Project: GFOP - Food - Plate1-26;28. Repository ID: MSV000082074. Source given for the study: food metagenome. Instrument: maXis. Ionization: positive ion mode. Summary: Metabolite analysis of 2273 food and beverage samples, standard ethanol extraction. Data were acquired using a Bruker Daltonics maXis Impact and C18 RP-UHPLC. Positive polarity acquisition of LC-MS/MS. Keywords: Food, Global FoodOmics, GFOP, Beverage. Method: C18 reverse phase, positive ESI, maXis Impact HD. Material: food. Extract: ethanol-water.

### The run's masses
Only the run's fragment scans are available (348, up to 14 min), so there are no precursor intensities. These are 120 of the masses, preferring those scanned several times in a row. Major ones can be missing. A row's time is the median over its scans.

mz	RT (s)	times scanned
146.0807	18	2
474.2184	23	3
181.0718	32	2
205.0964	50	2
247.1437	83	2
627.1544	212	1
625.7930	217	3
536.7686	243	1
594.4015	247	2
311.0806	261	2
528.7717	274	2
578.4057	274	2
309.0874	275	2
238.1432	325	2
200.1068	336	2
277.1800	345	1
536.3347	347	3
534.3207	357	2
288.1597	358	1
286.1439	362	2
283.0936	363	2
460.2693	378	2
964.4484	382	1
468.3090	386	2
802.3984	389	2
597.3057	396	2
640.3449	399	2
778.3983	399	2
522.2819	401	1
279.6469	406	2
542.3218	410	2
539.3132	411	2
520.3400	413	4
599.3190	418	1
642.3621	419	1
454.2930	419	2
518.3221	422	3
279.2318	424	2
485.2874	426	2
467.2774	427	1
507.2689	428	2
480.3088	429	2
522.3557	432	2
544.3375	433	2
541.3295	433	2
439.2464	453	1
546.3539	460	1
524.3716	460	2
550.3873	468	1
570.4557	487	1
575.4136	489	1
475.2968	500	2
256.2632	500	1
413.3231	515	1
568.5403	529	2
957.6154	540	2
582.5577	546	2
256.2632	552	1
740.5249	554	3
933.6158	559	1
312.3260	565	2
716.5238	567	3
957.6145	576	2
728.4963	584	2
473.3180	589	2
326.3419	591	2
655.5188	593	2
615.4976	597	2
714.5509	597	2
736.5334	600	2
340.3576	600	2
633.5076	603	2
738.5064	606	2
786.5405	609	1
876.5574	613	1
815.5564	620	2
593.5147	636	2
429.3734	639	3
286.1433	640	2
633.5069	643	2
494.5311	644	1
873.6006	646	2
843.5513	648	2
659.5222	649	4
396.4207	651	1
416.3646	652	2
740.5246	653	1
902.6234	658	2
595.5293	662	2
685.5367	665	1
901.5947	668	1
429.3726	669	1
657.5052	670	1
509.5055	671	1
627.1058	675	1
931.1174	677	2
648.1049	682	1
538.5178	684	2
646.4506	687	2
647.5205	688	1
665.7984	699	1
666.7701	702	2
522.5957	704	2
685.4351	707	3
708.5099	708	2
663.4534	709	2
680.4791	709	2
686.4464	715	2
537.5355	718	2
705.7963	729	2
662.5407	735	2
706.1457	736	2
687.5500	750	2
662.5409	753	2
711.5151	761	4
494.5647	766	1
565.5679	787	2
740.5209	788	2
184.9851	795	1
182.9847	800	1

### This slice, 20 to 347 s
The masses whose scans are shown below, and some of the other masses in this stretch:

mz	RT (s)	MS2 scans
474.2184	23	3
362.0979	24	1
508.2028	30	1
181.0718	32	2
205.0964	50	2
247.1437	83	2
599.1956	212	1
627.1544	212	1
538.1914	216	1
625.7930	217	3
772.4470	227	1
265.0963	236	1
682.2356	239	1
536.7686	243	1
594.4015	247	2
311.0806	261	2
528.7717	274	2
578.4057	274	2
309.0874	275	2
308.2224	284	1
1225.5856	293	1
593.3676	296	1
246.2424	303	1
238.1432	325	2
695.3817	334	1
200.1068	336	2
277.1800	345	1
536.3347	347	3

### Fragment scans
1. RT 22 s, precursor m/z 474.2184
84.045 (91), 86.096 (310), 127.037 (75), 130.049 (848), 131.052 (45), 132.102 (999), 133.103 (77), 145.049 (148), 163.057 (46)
Tentative composition C18H36NO13+. Another ion of the same compound would help confirm this.
Peak formulas, by exact mass:
- 84.045 C4H6NO+
- 86.096 C5H12N+
- 130.049 C5H8NO3+
- 132.102 C6H14NO2+
- 145.049 C6H9O4+

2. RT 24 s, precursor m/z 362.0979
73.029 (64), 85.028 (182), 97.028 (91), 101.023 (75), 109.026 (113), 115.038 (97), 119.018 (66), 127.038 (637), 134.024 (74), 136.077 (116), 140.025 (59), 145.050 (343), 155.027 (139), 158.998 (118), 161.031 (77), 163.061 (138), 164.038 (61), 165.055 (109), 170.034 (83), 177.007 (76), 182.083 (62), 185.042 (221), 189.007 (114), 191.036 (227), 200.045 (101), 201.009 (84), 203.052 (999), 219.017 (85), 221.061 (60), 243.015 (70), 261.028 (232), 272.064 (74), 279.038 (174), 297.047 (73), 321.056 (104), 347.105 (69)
Mass differences fit C6H10O5 to 200.045. By mass alone: 115.038 C5H7O3+, 101.023 C4H5O3+, 97.028 C5H5O2+, 85.028 C4H5O2+, 73.029 C3H5O2+.

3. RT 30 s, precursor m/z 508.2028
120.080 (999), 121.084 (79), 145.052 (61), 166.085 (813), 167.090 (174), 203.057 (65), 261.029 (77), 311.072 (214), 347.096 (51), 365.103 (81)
Tentative composition C21H34NO13+. Another ion of the same compound would help confirm this.
Peak formulas, by exact mass:
- 120.080 C8H10N+
- 166.085 C9H12NO2+
- 347.096 C14H19O10+

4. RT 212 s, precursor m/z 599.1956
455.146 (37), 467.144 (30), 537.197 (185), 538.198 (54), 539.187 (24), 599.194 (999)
Composition C25H36NaO15+; not identified further. This scan alone may not settle the call.

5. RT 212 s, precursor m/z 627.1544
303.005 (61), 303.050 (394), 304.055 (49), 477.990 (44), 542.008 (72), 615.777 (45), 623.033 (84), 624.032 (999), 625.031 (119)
Tentative composition C27H31O17+. Some main peaks are unassigned, so the spectrum may be mixed.

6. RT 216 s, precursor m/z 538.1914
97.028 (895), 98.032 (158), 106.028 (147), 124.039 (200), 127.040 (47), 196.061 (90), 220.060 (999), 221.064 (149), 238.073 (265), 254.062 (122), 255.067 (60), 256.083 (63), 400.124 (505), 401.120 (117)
Tentatively O=C(OCC1(O)COC(OC2C(Oc3ccc(CCO)cc3)OC(CO)C(O)C2O)C1O)c1cccnc1 or a related isomer (C25H31NO12, [M+H]+). Class: Organooxygen compounds.
Peak formulas, by exact mass:
- 97.028 C5H5O2+
- 106.028 C6H4NO+
- 124.039 C6H6NO2+
- 220.060 C11H10NO4+
- 400.124 C17H22NO10+
- 401.120 C21H21O8+

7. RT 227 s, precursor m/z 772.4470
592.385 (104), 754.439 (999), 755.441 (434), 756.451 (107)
Tentative composition C39H66NO14+. This scan alone may not settle the call.

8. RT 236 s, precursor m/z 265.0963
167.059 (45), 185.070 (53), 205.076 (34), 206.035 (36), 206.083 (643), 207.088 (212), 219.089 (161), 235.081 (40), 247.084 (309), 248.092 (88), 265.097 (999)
[M+H]+ of C16H12N2O2, probably Perlolyrine, OCc1ccc(-c2nccc3c2[nH]c2ccccc23)o1.
Peak formulas, by exact mass:
- 167.059 C11H7N2+ (piece *c1nccc2c1[nH]c1ccccc12)
- 185.070 C11H9N2O+ (C5H4O lost)
- 205.076 C14H9N2+ (C2H4O2 lost)
- 206.083 C14H10N2+•
- 247.084 C16H11N2O+ (H2O lost)
- 265.097 precursor
Chance of each structure for C16H12N2O2 [M+H]+:
- 0.74 Perlolyrine, OCc1ccc(-c2nccc3c2[nH]c2ccccc23)o1
- 0.26 something else

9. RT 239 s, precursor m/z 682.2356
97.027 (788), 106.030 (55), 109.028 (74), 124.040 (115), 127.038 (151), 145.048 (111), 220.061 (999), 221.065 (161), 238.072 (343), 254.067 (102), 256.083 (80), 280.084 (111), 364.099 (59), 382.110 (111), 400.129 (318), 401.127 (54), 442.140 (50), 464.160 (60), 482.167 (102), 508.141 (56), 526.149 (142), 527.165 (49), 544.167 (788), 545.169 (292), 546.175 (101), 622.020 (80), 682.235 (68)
Ion C31H40NO16+, likely [M+H]+ of C31H39NO16; structure open.
Peak formulas, by exact mass:
- 97.027 C5H5O2+
- 109.028 C6H5O2+
- 124.040 C6H6NO2+
- 127.038 C6H7O3+
- 220.061 C11H10NO4+
- 364.099 C17H18NO8+
- 382.110 C17H20NO9+
- 401.127 C14H25O13+
- 442.140 C12H28NO16+
- 464.160 C15H30NO15+
- 482.167 C15H32NO16+
- 508.141 C23H26NO12+
- 526.149 C20H30O16+•
- 544.167 C23H30NO14+
- 682.235 precursor

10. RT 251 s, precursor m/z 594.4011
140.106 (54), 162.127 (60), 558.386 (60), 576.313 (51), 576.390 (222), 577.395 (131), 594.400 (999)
Composition C33H56NO8+; not identified further. This scan alone may not settle the call.

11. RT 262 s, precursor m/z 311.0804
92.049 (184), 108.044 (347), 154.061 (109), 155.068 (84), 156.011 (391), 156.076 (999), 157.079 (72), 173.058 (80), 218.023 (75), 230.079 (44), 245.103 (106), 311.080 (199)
[M+H]+ of C12H14N4O4S, probably Sulfadimethoxine, COc1cc(NS(=O)(=O)c2ccc(N)cc2)nc(OC)n1. Class: Benzene and substituted derivatives.
Peak formulas, by exact mass:
- 92.049 C6H6N+ (piece *c1ccc(N)cc1)
- 108.044 C6H6NO+
- 154.061 C6H8N3O2+ (piece *Nc1cc(OC)nc(OC)n1)
- 156.011 C6H6NO2S+ (piece *S(=O)(=O)c1ccc(N)cc1)
- 156.076 C6H10N3O2+ (piece *Nc1cc(OC)nc(OC)n1)
- 218.023 C6H8N3O4S+ (piece *S(=O)(=O)Nc1cc(OC)nc(OC)n1)
- 245.103 C12H13N4O2+ (H2O2S lost)
- 311.080 precursor
Chance of each structure for C12H14N4O4S [M+H]+:
- 0.79 Sulfadimethoxine, COc1cc(NS(=O)(=O)c2ccc(N)cc2)nc(OC)n1
- 0.09 sulphamoprine, COc1cc(OC)nc(NS(=O)(=O)c2ccc(N)cc2)n1
- 0.05 Sulfadoxine, COc1ncnc(NS(=O)(=O)c2ccc(N)cc2)c1OC
- 0.07 something else

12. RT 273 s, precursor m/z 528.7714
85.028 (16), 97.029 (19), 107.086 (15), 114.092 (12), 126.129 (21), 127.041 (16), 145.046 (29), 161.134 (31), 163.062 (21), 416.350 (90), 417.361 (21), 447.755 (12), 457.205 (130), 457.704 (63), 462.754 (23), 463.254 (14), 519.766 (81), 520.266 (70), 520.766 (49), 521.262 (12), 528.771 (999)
By mass alone: 107.086 C8H11+, 97.029 C5H5O2+, 85.028 C4H5O2+.

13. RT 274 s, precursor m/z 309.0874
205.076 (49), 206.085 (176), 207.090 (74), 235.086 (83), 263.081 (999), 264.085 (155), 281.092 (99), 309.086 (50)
[M+H]+ of C17H12N2O4, probably Flazin, O=C(O)c1cc2c([nH]c3ccccc32)c(-c2ccc(CO)o2)n1. Class: Harmala alkaloids.
Peak formulas, by exact mass:
- 205.076 C14H9N2+
- 235.086 C15H11N2O+ (C2H2O3 lost)
- 263.081 C16H11N2O2+ (CH2O2 lost)
- 309.086 precursor
Chance of each structure for C17H12N2O4 [M+H]+:
- 0.81 Flazin, O=C(O)c1cc2c([nH]c3ccccc32)c(-c2ccc(CO)o2)n1
- 0.19 something else

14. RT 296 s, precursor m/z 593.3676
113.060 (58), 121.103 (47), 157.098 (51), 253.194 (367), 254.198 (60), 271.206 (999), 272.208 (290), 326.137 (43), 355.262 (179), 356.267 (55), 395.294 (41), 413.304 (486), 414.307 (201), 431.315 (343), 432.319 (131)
Tentatively CC1C2C(CC3C4CC=C5CC(O)CCC5(C)C4CCC32C)OC12CCC(C)(COC1OC(CO)C(O)C(O)C1O)O2 or a related isomer (C33H52O9, [M+H]+).
Peak formulas, by exact mass:
- 113.060 C6H9O2+
- 253.194 C19H25+
- 271.206 C19H27O+
- 355.262 C24H35O2+
- 395.294 C27H39O2+
- 413.304 C27H41O3+
- 431.315 C27H43O4+

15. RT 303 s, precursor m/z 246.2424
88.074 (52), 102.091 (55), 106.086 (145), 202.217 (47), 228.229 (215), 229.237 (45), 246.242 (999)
Composition C14H32NO2+; not identified further. This scan alone may not settle the call.

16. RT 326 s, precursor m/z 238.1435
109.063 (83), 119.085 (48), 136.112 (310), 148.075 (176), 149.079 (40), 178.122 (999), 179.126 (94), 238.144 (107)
Ion C13H20NO3+, likely [M+H]+ of C13H19NO3; structure open. This scan alone may not settle the call.
Peak formulas, by exact mass:
- 109.063 C7H9O+
- 119.085 C9H11+
- 148.075 C9H10NO+ (C4H10O2 lost)
- 178.122 C11H16NO+ (C2H4O2 lost)
- 238.144 precursor

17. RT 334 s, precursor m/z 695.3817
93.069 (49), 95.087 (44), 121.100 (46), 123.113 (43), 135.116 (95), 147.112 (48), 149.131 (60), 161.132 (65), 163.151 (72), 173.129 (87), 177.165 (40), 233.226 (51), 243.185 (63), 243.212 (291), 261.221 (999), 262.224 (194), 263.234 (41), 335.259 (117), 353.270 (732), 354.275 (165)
By mass alone: 161.132 C12H17+, 149.131 C11H17+, 135.116 C10H15+.

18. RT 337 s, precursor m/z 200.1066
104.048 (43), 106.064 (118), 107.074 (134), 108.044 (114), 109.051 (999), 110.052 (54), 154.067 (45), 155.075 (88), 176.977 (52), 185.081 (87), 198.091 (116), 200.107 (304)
Ion C13H14NO+, likely [M+H]+ of C13H13NO; structure open.
Peak formulas, by exact mass:
- 104.048 C7H6N+ (C6H8O lost)
- 106.064 C7H8N+ (C6H6O lost)
- 108.044 C6H6NO+ (C7H8 lost)
- 109.051 C6H7NO+•
- 200.107 precursor
Chance of each structure for C13H13NO [M+H]+:
- 0.21 4-(2-methylanilino)phenol, Cc1ccccc1Nc1ccc(O)cc1
- 0.79 something else

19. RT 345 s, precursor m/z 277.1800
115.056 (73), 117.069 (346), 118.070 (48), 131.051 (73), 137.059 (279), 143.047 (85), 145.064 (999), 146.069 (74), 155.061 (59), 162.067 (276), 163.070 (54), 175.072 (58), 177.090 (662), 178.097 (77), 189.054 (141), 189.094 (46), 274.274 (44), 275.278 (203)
[M+H-H2O]+ of C17H26O4; best candidate, uncertain: 6-Gingerol, CCCCCC(O)CC(=O)CCc1ccc(O)c(OC)c1. Class: Phenols. This scan alone may not settle the call.
Peak formulas, by exact mass:
- 117.069 C9H9+
- 137.059 C8H9O2+
- 145.064 C10H9O+
- 162.067 C10H10O2+•
- 177.090 C11H13O2+
Chance of each structure for C17H26O4 [M+H-H2O]+:
- 0.62 6-Gingerol, CCCCCC(O)CC(=O)CCc1ccc(O)c(OC)c1
- 0.38 something else

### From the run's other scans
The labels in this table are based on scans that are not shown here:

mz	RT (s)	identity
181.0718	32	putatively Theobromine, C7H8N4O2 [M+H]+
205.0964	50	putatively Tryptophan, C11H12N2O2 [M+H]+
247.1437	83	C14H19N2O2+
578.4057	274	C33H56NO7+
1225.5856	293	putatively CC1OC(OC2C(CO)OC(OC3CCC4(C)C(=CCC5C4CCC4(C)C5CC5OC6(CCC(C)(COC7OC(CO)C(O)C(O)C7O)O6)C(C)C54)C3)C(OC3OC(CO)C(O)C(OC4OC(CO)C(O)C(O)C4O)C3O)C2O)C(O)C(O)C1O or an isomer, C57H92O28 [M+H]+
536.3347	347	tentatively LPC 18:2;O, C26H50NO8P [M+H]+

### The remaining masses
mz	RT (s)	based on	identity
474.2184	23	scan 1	tentatively C18H36NO13+
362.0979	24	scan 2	unassigned
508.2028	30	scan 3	tentatively C21H34NO13+
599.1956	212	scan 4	probably C25H36NaO15+
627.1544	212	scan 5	tentatively C27H31O17+ (the spectrum may be mixed)
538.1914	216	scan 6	tentatively O=C(OCC1(O)COC(OC2C(Oc3ccc(CCO)cc3)OC(CO)C(O)C2O)C1O)c1cccnc1 or an isomer, C25H31NO12 [M+H]+
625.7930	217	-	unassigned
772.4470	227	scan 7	tentatively C39H66NO14+
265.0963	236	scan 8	likely Perlolyrine, C16H12N2O2 [M+H]+
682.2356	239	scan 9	probably C31H39NO16 [M+H]+
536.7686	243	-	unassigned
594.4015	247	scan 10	probably C33H56NO8+
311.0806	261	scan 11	likely Sulfadimethoxine, C12H14N4O4S [M+H]+, often an added standard
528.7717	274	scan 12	unassigned
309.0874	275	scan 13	likely Flazin, C17H12N2O4 [M+H]+
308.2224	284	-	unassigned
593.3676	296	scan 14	tentatively CC1C2C(CC3C4CC=C5CC(O)CCC5(C)C4CCC32C)OC12CCC(C)(COC1OC(CO)C(O)C(O)C1O)O2 or an isomer, C33H52O9 [M+H]+
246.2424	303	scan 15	probably C14H32NO2+
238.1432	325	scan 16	probably C13H19NO3 [M+H]+
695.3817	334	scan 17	unassigned
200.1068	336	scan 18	probably C13H13NO [M+H]+
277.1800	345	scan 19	tentatively 6-Gingerol, C17H26O4 [M+H-H2O]+